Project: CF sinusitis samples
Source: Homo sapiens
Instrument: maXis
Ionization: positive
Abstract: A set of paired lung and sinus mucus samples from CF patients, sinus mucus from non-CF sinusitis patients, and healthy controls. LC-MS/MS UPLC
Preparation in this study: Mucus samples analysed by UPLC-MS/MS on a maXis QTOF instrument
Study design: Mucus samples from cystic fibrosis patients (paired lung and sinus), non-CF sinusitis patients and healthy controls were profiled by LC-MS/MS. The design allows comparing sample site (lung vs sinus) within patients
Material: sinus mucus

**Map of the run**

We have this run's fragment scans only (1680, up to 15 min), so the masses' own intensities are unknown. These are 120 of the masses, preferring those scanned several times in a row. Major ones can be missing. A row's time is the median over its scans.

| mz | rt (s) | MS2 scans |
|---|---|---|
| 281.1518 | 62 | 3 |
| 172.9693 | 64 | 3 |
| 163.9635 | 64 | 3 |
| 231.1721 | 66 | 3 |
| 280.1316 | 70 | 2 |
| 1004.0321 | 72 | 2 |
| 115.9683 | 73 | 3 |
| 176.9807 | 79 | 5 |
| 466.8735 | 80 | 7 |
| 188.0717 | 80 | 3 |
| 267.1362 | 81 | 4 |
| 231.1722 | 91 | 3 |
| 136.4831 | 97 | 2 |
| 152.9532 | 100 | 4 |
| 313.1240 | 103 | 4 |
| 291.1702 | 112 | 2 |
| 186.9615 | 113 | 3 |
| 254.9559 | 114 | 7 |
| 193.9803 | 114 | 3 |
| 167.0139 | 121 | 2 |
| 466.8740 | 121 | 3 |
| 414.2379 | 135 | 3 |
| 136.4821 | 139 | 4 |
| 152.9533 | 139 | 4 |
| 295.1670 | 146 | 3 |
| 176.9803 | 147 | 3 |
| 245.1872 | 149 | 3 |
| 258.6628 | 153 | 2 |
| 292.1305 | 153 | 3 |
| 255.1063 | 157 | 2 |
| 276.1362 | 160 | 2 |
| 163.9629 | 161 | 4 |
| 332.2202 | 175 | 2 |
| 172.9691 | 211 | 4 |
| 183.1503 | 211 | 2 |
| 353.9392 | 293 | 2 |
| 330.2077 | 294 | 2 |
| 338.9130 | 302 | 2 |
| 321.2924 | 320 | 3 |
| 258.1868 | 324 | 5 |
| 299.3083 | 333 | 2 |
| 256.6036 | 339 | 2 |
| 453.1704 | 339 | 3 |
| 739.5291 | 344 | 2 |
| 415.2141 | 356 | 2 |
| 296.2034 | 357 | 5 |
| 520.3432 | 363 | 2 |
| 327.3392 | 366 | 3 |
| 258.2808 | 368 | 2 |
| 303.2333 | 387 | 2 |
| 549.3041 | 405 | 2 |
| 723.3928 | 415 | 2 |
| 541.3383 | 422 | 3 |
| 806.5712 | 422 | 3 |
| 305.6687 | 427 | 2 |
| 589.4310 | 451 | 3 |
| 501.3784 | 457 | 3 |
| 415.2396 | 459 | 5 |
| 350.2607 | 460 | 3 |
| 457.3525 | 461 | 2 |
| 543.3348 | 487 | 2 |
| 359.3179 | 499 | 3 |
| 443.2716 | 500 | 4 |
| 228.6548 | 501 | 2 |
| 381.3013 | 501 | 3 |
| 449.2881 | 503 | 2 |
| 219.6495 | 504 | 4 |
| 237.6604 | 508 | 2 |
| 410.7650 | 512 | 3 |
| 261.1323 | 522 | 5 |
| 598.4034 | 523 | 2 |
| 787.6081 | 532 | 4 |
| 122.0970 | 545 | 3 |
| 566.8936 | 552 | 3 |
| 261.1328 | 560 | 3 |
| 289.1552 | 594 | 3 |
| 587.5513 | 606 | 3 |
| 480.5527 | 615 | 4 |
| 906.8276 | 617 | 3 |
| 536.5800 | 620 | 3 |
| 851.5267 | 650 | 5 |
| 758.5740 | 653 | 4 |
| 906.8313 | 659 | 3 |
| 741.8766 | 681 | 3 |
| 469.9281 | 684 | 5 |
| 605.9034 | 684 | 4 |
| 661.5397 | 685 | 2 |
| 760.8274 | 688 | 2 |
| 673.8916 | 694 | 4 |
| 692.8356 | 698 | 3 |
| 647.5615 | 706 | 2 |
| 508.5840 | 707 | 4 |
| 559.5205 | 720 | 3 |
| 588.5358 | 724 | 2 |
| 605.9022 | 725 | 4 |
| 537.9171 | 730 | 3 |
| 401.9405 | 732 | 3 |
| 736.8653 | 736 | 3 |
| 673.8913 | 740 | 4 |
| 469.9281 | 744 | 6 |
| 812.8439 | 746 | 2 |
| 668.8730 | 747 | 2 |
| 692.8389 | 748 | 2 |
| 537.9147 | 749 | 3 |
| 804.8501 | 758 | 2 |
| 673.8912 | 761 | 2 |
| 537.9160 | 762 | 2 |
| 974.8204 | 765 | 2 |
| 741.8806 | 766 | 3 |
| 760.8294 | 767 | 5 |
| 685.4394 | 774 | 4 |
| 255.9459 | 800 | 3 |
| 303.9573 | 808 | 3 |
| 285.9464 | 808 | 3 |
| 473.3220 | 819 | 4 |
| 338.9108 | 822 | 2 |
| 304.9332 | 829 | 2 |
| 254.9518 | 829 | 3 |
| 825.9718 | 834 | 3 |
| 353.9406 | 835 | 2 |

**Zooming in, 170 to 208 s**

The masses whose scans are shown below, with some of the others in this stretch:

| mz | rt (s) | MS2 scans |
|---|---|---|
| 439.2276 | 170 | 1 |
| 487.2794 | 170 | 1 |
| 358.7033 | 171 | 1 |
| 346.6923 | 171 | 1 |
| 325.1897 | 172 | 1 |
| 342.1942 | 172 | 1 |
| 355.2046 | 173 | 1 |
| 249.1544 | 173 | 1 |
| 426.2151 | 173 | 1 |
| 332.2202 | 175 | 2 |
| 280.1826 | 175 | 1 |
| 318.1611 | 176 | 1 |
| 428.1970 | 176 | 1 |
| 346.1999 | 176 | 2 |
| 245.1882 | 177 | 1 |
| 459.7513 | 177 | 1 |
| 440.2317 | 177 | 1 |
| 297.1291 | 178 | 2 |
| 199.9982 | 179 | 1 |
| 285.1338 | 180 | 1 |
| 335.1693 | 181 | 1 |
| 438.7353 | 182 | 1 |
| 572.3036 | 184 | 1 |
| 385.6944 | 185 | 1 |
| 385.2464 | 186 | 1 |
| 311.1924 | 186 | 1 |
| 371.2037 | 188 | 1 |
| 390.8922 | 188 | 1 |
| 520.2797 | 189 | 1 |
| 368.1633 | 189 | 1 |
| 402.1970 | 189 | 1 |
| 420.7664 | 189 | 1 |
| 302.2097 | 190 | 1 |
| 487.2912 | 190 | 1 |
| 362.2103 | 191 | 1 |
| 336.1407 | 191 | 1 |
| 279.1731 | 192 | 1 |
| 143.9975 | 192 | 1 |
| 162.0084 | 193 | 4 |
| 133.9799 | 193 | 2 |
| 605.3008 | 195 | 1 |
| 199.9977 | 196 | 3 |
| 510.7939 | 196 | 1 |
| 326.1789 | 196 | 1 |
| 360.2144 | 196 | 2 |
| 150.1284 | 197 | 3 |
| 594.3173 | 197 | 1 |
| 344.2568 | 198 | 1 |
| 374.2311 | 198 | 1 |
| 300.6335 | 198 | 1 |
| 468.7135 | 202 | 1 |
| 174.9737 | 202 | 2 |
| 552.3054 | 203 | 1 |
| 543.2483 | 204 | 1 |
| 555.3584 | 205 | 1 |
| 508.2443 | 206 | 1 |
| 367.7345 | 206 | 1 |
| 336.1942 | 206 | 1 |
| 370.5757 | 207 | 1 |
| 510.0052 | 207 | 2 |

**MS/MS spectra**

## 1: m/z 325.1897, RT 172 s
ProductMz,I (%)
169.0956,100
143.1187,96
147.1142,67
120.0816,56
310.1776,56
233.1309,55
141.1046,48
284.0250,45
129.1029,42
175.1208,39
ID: No formula scored well. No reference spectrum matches.

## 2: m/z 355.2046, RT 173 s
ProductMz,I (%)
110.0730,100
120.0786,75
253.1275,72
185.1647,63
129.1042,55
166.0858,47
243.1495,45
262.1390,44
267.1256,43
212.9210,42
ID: Tentative composition C21H27N2O3+. Some main peaks are unassigned, so the spectrum may be mixed.

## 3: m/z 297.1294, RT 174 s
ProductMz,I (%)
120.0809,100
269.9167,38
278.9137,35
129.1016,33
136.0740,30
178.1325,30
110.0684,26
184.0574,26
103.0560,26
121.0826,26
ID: No formula scored well. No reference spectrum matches.

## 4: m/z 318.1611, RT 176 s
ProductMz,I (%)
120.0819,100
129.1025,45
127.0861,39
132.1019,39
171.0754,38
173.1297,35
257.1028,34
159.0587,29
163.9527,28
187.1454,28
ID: No formula scored well. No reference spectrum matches.

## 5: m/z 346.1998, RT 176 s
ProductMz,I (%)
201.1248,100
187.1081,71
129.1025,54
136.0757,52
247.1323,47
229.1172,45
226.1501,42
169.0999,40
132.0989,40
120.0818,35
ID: Tentative composition C15H28N3O6+.

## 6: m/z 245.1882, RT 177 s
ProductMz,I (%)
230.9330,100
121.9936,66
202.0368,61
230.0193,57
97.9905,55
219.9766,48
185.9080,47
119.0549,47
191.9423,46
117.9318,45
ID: Tentative composition C12H25N2O3+. Possibly formed in the source. Some main peaks are unassigned, so the spectrum may be mixed.

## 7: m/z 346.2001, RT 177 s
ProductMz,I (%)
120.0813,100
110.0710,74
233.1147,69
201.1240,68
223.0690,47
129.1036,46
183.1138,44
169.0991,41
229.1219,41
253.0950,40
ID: Tentative composition C15H28N3O6+. A better scan would help confirm this.

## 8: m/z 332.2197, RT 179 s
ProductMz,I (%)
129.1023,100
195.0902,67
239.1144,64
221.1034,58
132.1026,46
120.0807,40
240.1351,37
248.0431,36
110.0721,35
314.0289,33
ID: No formula scored well. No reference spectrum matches.

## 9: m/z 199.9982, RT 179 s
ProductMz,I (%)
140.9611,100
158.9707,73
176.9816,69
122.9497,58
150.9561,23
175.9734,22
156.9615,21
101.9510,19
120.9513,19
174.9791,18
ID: Likely inorganic or metal-containing ion.

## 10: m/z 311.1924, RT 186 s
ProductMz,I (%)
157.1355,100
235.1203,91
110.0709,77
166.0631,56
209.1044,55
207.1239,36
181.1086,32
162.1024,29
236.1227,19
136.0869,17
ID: No formula scored well. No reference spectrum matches.

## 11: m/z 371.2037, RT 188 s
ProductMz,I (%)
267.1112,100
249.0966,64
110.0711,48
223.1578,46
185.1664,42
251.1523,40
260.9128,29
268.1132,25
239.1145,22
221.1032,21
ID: No formula scored well. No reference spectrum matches.

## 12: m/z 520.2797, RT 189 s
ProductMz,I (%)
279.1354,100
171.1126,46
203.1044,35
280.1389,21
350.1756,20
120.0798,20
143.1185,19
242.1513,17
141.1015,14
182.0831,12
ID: No formula scored well. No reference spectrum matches.

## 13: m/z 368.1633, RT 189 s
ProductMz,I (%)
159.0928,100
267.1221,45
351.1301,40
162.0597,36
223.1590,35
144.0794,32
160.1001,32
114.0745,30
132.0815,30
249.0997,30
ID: Likely formula C20H21N3O4 ([M+H]+, ion C20H22N3O4+).

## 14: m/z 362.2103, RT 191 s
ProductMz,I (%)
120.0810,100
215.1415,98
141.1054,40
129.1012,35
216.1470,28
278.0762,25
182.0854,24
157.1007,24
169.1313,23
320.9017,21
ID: Likely formula C19H27N3O4 ([M+H]+, ion C19H28N3O4+).

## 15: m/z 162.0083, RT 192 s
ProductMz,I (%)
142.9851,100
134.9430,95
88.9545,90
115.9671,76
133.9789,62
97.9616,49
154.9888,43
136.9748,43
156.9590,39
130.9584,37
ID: Likely inorganic or metal-containing ion.

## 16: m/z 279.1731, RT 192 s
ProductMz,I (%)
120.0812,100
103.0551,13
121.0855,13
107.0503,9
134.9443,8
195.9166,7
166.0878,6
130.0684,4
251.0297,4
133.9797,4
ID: Likely formula C15H22N2O3 ([M+H]+, ion C15H23N2O3+).
Annotated peaks:
- 103.0551: C8H7+ loss of C7H16N2O3
- 107.0503: C7H7O+ loss of C8H16N2O2
- 120.0812: C8H10N+ loss of C7H13NO3
- 166.0878: C9H12NO2+ loss of C6H11NO

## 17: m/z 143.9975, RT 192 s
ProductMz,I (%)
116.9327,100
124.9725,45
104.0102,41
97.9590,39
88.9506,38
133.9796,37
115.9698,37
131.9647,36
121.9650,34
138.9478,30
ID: Likely inorganic or metal-containing ion.

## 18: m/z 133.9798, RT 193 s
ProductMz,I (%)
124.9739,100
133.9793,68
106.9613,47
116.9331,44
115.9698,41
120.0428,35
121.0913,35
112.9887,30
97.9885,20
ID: Likely inorganic or metal-containing ion.

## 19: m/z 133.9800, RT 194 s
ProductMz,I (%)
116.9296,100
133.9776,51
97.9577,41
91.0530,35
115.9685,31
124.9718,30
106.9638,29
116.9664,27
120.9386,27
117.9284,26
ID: Likely inorganic or metal-containing ion.

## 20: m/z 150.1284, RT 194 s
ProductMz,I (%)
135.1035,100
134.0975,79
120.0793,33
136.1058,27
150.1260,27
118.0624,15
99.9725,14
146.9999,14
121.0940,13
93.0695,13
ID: Ion formula C10H16N+; adduct and structure open. A better scan would help confirm this.

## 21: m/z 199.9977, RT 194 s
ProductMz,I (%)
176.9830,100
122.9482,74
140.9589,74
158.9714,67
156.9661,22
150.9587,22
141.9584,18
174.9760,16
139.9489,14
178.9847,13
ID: Likely inorganic or metal-containing ion.

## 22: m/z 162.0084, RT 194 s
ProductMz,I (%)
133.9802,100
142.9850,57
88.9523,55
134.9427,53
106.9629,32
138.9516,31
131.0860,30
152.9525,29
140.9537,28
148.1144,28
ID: Likely inorganic or metal-containing ion.

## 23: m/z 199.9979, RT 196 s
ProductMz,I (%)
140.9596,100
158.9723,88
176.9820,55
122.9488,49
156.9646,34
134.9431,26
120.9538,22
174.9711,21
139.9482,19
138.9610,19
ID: Likely inorganic or metal-containing ion.

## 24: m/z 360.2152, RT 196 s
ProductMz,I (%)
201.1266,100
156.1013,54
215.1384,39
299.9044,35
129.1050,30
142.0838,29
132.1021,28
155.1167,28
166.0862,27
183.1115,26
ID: No formula scored well. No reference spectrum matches.

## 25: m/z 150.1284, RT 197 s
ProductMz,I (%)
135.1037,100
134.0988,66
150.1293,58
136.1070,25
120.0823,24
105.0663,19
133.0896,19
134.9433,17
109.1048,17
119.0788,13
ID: Ion formula C10H16N+; adduct and structure open. A better scan would help confirm this.

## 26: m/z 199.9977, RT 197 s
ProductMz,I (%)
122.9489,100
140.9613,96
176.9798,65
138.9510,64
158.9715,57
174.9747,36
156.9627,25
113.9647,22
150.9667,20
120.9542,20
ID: Likely inorganic or metal-containing ion.

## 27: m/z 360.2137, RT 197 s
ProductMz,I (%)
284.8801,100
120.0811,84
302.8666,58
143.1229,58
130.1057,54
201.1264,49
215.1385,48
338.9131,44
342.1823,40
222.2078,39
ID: Tentative composition C16H30N3O6+. This spectrum alone may not be enough to confirm it. Some main peaks are unassigned, so the spectrum may be mixed.

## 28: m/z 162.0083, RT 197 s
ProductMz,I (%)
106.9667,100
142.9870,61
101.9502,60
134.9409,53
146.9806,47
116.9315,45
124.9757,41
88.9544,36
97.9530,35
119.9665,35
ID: Likely inorganic or metal-containing ion.

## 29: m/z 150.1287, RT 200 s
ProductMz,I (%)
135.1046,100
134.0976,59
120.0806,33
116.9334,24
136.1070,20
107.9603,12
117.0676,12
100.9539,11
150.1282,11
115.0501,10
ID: Ion formula C10H16N+; adduct and structure open. A better scan would help confirm this.
Annotated peaks:
- 120.0806: C8H10N+ loss of C2H6
- 134.0976: C9H12N+ loss of CH4
- 135.1046: C9H13N+•
- 150.1282: C10H16N+ precursor

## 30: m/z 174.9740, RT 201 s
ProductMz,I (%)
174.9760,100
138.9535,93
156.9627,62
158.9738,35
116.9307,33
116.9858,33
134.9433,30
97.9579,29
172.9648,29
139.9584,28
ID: Likely inorganic or metal-containing ion.

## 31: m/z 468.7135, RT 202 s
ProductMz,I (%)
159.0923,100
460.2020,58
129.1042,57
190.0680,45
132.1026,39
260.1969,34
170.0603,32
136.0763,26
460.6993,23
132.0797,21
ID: No formula scored well. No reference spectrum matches.

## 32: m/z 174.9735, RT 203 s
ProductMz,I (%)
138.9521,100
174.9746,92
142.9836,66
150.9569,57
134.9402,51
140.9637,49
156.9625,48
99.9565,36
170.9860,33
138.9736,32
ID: Likely inorganic or metal-containing ion.

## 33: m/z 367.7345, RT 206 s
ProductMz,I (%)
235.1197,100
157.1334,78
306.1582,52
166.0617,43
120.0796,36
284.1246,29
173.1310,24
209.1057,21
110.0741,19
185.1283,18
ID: No formula scored well. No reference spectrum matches.

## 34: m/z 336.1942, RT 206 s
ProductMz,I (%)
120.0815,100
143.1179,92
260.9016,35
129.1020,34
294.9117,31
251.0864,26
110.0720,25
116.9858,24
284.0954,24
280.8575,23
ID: Tentative composition C17H26N3O4+. Some main peaks are unassigned, so the spectrum may be mixed.

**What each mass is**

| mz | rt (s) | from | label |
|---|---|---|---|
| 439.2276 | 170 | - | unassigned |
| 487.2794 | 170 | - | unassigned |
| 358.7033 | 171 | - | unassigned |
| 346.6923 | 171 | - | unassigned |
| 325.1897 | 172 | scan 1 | unassigned |
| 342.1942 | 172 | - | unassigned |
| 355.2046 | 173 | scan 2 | tentatively C21H27N2O3+ (the spectrum may be mixed) |
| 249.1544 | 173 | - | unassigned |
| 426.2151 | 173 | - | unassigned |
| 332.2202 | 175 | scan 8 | unassigned |
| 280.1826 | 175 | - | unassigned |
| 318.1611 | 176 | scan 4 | unassigned |
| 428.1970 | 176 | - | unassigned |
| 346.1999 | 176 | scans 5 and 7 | tentatively C15H28N3O6+ |
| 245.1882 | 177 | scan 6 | tentatively C12H25N2O3+ (the spectrum may be mixed) |
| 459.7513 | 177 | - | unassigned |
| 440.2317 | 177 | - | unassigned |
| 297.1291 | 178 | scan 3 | unassigned |
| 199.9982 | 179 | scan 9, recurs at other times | probably an inorganic or metal-containing ion (perhaps background, or a peak's tail) |
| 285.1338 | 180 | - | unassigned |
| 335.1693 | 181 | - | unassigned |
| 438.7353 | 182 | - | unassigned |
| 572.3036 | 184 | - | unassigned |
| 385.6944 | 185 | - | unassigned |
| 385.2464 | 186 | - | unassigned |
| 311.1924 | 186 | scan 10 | unassigned |
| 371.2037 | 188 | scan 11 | unassigned |
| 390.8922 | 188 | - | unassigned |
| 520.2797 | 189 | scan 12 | unassigned |
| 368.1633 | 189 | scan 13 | probably C20H21N3O4 [M+H]+ |
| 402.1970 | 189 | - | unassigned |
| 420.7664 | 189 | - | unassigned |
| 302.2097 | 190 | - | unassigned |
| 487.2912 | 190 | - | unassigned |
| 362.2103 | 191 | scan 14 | probably C19H27N3O4 [M+H]+ |
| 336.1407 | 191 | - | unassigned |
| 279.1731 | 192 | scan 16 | probably C15H22N2O3 [M+H]+ |
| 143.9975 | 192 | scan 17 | probably an inorganic or metal-containing ion |
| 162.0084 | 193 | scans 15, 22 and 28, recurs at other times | probably an inorganic or metal-containing ion (perhaps background, or a peak's tail) |
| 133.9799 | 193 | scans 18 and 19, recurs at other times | probably an inorganic or metal-containing ion (perhaps background, or a peak's tail) |
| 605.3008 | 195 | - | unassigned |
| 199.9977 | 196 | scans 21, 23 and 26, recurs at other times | probably an inorganic or metal-containing ion (perhaps background, or a peak's tail) |
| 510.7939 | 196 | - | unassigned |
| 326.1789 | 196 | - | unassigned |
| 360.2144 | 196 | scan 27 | tentatively C16H30N3O6+ (the spectrum may be mixed) |
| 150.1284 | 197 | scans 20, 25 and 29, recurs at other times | probably C10H16N+ (perhaps background, or a peak's tail) |
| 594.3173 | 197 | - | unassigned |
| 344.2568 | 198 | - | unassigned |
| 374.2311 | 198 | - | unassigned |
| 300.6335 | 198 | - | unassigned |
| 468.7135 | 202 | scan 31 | unassigned |
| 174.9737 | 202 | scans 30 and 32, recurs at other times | probably an inorganic or metal-containing ion (perhaps background, or a peak's tail) |
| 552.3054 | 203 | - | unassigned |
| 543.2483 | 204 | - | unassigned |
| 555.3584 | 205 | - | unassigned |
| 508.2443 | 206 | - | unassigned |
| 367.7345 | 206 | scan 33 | unassigned |
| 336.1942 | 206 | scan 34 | tentatively C17H26N3O4+ (the spectrum may be mixed) |
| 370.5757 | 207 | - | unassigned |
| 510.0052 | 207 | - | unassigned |